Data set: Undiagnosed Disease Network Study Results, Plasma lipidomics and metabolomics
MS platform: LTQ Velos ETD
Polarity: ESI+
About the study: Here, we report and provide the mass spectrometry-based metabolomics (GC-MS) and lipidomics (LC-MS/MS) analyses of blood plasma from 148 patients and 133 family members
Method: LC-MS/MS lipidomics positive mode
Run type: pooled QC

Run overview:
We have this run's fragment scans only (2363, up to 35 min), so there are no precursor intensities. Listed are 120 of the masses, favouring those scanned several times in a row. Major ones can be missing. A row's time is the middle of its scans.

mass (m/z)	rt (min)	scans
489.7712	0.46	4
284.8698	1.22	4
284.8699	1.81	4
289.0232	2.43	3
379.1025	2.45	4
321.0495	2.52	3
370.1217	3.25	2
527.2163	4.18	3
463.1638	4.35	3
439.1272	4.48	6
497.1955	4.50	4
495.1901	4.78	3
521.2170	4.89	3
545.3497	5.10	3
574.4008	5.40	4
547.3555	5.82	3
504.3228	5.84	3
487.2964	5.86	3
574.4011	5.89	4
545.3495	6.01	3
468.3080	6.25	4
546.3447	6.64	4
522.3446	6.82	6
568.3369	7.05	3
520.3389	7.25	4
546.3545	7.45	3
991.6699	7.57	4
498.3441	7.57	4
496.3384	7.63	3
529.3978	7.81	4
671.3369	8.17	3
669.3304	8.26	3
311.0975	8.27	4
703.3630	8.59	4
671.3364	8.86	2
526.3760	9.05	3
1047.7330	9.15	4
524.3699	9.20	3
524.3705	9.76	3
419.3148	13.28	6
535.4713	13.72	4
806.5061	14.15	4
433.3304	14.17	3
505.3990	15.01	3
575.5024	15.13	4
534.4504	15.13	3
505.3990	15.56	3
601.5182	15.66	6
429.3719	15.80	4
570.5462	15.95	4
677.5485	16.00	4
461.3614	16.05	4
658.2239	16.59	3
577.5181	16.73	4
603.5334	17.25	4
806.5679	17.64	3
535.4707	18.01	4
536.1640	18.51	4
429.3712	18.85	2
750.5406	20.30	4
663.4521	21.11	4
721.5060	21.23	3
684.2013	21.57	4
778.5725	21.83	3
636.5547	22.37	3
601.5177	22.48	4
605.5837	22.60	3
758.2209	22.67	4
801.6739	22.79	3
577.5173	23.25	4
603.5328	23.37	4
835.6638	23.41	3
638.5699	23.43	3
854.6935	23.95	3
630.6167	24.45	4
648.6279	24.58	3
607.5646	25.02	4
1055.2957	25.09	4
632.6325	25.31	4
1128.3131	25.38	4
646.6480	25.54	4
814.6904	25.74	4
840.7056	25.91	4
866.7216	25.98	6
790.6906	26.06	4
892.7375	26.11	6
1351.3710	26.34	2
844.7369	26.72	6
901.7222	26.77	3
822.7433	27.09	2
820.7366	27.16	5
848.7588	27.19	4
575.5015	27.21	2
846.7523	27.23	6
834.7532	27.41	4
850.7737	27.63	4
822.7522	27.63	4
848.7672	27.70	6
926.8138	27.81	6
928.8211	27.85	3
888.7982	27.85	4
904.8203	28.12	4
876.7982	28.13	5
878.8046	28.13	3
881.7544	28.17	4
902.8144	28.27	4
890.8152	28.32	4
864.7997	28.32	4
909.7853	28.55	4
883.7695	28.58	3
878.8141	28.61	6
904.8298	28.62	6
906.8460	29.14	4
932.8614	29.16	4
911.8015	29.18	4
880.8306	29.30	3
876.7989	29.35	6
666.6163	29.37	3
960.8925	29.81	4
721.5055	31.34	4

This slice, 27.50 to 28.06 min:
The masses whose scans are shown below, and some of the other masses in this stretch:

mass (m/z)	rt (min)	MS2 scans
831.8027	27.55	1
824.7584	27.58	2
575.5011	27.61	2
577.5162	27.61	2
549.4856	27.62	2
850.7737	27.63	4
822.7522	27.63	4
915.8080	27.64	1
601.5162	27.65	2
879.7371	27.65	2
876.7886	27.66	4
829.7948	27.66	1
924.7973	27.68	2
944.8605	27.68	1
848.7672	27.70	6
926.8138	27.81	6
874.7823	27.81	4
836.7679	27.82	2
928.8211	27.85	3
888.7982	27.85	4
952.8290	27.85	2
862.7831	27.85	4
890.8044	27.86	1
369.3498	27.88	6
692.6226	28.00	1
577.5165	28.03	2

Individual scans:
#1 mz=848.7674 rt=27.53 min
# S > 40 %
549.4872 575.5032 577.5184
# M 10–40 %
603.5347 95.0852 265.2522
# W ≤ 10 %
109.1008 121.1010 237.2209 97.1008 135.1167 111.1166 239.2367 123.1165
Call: [M+NH4]+ of TG 50:2, C53H98O6 (rule-based lipid annotation). Only the total of carbons and double bonds is known.
Peak formulas, by exact mass: 603.5347 C39H71O4+ | 577.5184 C37H69O4+ | 575.5032 C37H67O4+ | 549.4872 C35H65O4+ | 265.2522 C18H33O+ | 239.2367 C16H31O+ | 237.2209 C16H29O+ | 135.1167 C10H15+ | 123.1165 C9H15+ | 121.1010 C9H13+ | 111.1166 C8H15+ | 109.1008 C8H13+ | 97.1008 C7H13+ | 95.0852 C7H11+

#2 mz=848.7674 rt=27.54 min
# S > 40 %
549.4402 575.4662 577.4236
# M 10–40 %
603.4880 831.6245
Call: Best ion formula, uncertain: C53H102NO6+. Some main peaks are unassigned, so the spectrum may be mixed.

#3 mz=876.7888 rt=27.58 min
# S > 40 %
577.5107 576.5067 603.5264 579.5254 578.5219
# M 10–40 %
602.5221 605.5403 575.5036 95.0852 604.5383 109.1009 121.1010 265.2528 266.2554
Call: Best ion formula, uncertain: C55H104NO6+. What was isolated is the M+2 isotope of that ion.

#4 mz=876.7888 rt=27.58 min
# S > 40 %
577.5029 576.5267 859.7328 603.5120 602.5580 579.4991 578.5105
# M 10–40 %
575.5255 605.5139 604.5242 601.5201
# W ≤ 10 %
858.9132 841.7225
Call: Best ion formula, uncertain: C55H104NO6+. What was isolated is the M+2 isotope of that ion.

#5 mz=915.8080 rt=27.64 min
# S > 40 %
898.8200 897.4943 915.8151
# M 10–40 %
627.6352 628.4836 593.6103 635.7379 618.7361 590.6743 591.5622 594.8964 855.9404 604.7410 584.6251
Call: Best ion formula, uncertain: C57H107N2O6+. Another ion of the same compound would help confirm this.

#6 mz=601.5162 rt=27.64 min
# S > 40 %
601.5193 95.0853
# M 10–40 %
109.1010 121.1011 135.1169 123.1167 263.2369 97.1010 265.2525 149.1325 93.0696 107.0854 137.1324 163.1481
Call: Ion C39H69O4+, likely [M+H-H2O]+ of C39H70O5; structure open. (p = 0.85).
Peak formulas, by exact mass: 601.5193 C39H69O4+ precursor | 265.2525 C18H33O+ | 263.2369 C18H31O+ | 163.1481 C12H19+ | 149.1325 C11H17+ | 137.1324 C10H17+ | 135.1169 C10H15+ | 123.1167 C9H15+ | 121.1011 C9H13+ | 109.1010 C8H13+ | 107.0854 C8H11+ | 97.1010 C7H13+ | 95.0853 C7H11+ | 93.0696 C7H9+

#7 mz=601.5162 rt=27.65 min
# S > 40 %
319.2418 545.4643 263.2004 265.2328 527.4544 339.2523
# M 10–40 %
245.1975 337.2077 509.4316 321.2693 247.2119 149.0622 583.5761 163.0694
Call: Best ion formula, uncertain: C39H69O4+. A better scan would help confirm this. Some main peaks are unassigned, so the spectrum may be mixed.

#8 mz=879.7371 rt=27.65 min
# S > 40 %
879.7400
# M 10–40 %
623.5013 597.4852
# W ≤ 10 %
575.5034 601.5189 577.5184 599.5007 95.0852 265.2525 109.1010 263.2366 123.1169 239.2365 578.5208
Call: Ion C55H100NaO6+, likely [M+Na]+ of C55H100O6; structure open. (p = 0.99). Class: Glycerolipids.
Peak formulas, by exact mass: 879.7400 C55H100NaO6+ precursor | 623.5013 C39H68NaO4+ | 575.5034 C37H67O4+ | 265.2525 C18H33O+ | 263.2366 C18H31O+ | 239.2365 C16H31O+ | 123.1169 C9H15+ | 109.1010 C8H13+ | 95.0852 C7H11+

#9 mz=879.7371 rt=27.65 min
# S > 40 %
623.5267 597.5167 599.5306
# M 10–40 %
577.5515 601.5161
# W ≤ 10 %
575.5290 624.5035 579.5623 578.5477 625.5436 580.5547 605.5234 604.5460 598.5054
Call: Composition C55H100NaO6+; not identified further. A better scan would help confirm this.

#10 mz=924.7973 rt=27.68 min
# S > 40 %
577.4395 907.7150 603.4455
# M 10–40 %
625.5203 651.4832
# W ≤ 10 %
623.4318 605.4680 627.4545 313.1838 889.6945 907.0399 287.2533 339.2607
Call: Best ion formula, uncertain: C59H106NO6+. Some main peaks are unassigned, so the spectrum may be mixed.

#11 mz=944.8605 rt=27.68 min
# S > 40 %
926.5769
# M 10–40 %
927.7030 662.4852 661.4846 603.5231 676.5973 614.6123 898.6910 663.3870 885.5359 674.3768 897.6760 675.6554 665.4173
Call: Best ion formula, uncertain: C60H114NO6+.

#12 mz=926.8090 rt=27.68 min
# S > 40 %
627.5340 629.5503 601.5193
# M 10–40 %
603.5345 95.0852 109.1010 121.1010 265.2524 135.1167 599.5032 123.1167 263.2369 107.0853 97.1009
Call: Best ion formula, uncertain: C59H108NO6+.
Peak formulas, by exact mass: 629.5503 C41H73O4+ | 627.5340 C41H71O4+ | 603.5345 C39H71O4+ | 601.5193 C39H69O4+ | 599.5032 C39H67O4+ | 265.2524 C18H33O+ | 263.2369 C18H31O+ | 135.1167 C10H15+ | 123.1167 C9H15+ | 121.1010 C9H13+ | 109.1010 C8H13+ | 107.0853 C8H11+ | 97.1009 C7H13+ | 95.0852 C7H11+

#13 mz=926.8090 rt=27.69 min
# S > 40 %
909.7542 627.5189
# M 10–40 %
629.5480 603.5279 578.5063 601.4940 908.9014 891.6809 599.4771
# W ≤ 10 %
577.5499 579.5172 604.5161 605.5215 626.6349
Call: Best ion formula, uncertain: C59H106NO6+. What was isolated is the M+2 isotope of that ion.

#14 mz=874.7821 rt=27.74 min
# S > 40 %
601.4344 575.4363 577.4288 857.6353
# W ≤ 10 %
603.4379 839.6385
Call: Composition C55H104NO6+; not identified further. A better scan would help confirm this. Some main peaks are unassigned, so the spectrum may be mixed.

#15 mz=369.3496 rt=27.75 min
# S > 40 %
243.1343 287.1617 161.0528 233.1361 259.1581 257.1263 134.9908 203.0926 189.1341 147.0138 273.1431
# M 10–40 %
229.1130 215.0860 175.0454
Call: Composition C27H45+; not identified further. A better scan would help confirm this. Some main peaks are unassigned, so the spectrum may be mixed.

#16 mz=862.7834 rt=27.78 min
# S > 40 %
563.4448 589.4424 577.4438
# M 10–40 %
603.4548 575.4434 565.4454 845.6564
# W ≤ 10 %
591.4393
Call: Composition C54H104NO6+; not identified further. A better scan would help confirm this. Some main peaks are unassigned, so the spectrum may be mixed.

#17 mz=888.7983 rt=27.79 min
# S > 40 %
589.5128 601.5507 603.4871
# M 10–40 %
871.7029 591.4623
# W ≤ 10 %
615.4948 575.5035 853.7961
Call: Best ion formula, uncertain: C56H106NO6+. Some main peaks are unassigned, so the spectrum may be mixed.

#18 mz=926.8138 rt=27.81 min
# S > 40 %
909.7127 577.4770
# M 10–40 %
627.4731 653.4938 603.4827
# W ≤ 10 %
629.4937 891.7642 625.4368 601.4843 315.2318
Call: Composition C59H108NO6+; not identified further. A better scan would help confirm this. Some main peaks are unassigned, so the spectrum may be mixed.

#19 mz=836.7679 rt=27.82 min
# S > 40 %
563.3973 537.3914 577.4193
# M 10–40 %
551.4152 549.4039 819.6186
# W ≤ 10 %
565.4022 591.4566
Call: Composition C52H102NO6+; not identified further. A better scan would help confirm this. Some main peaks are unassigned, so the spectrum may be mixed.

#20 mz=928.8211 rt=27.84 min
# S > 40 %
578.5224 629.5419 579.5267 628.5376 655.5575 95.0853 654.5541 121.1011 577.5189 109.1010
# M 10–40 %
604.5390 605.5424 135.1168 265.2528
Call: Composition C59H108NO6+; not identified further. What was isolated is the M+2 isotope of that ion.

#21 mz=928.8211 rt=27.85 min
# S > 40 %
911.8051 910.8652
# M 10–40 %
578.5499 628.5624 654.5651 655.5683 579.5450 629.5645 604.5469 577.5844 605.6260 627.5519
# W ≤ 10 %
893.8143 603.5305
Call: Composition C59H108NO6+; not identified further. What was isolated is the M+2 isotope of that ion.

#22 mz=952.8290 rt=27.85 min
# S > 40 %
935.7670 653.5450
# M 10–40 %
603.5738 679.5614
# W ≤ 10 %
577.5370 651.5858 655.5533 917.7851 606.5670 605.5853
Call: Composition C61H110NO6+; not identified further. Some main peaks are unassigned, so the spectrum may be mixed.

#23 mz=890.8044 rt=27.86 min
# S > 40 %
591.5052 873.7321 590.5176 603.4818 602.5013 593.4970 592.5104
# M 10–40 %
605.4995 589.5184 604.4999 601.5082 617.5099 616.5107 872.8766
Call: Best ion formula, uncertain: C56H106NO6+. What was isolated is the M+2 isotope of that ion.

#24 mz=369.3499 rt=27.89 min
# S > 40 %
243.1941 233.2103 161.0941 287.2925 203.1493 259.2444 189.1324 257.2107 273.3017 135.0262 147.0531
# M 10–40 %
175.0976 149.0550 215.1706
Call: Composition C27H45+; not identified further. A better scan would help confirm this. Some main peaks are unassigned, so the spectrum may be mixed.

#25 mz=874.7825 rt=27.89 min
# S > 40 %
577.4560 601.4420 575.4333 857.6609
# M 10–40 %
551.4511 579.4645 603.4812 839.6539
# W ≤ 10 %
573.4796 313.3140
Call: Composition C55H104NO6+; not identified further. A better scan would help confirm this. Some main peaks are unassigned, so the spectrum may be mixed.

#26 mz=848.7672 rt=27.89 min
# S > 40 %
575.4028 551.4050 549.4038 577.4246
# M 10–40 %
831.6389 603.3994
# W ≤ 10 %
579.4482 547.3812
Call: Best ion formula, uncertain: C53H102NO6+. Some main peaks are unassigned, so the spectrum may be mixed.

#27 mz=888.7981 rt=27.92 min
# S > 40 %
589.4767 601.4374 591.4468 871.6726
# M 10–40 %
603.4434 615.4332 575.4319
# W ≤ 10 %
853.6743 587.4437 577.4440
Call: Best ion formula, uncertain: C56H106NO6+. Some main peaks are unassigned, so the spectrum may be mixed.

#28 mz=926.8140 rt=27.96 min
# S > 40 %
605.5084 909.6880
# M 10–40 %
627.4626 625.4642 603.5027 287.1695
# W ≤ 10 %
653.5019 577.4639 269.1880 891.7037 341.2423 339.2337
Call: Composition C59H108NO6+; not identified further. A better scan would help confirm this.

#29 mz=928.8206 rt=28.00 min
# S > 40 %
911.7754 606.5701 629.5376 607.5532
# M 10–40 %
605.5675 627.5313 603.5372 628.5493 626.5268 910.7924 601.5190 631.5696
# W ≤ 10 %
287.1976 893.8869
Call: Best ion formula, uncertain: C59H108NO6+. What was isolated is the M+2 isotope of that ion.

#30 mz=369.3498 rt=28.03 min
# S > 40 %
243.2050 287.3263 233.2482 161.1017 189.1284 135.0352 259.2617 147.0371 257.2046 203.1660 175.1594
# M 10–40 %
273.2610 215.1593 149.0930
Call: Best ion formula, uncertain: C27H45+. A better scan would help confirm this. Some main peaks are unassigned, so the spectrum may be mixed.

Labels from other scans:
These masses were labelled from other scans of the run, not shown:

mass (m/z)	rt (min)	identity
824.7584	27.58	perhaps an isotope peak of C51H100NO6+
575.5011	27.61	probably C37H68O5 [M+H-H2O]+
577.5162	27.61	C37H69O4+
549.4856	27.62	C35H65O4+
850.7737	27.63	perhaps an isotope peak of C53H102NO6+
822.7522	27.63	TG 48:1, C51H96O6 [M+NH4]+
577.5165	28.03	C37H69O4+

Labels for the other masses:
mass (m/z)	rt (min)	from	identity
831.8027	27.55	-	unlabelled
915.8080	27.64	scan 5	tentatively C57H107N2O6+
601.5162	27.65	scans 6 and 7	probably C39H70O5 [M+H-H2O]+
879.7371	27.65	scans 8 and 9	probably C55H100O6 [M+Na]+
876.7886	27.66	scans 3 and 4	perhaps an isotope peak of C55H104NO6+
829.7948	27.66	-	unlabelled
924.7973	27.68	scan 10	tentatively C59H106NO6+ (the spectrum may be mixed)
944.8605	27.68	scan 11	tentatively C60H114NO6+
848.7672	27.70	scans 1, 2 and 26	TG 50:2, C53H98O6 [M+NH4]+
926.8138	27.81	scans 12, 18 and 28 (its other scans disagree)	tentatively C59H108NO6+
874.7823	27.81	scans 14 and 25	probably C55H104NO6+ (the spectrum may be mixed)
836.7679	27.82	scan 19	probably C52H102NO6+ (the spectrum may be mixed)
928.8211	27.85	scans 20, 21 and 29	perhaps an isotope peak of C59H108NO6+
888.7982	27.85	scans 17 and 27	tentatively C56H106NO6+ (the spectrum may be mixed)
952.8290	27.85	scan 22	probably C61H110NO6+ (the spectrum may be mixed)
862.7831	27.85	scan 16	probably C54H104NO6+ (the spectrum may be mixed)
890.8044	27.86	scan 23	perhaps an isotope peak of C56H106NO6+
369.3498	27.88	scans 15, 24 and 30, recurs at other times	probably C27H45+ (the spectrum may be mixed) (perhaps background, or a peak's tail)
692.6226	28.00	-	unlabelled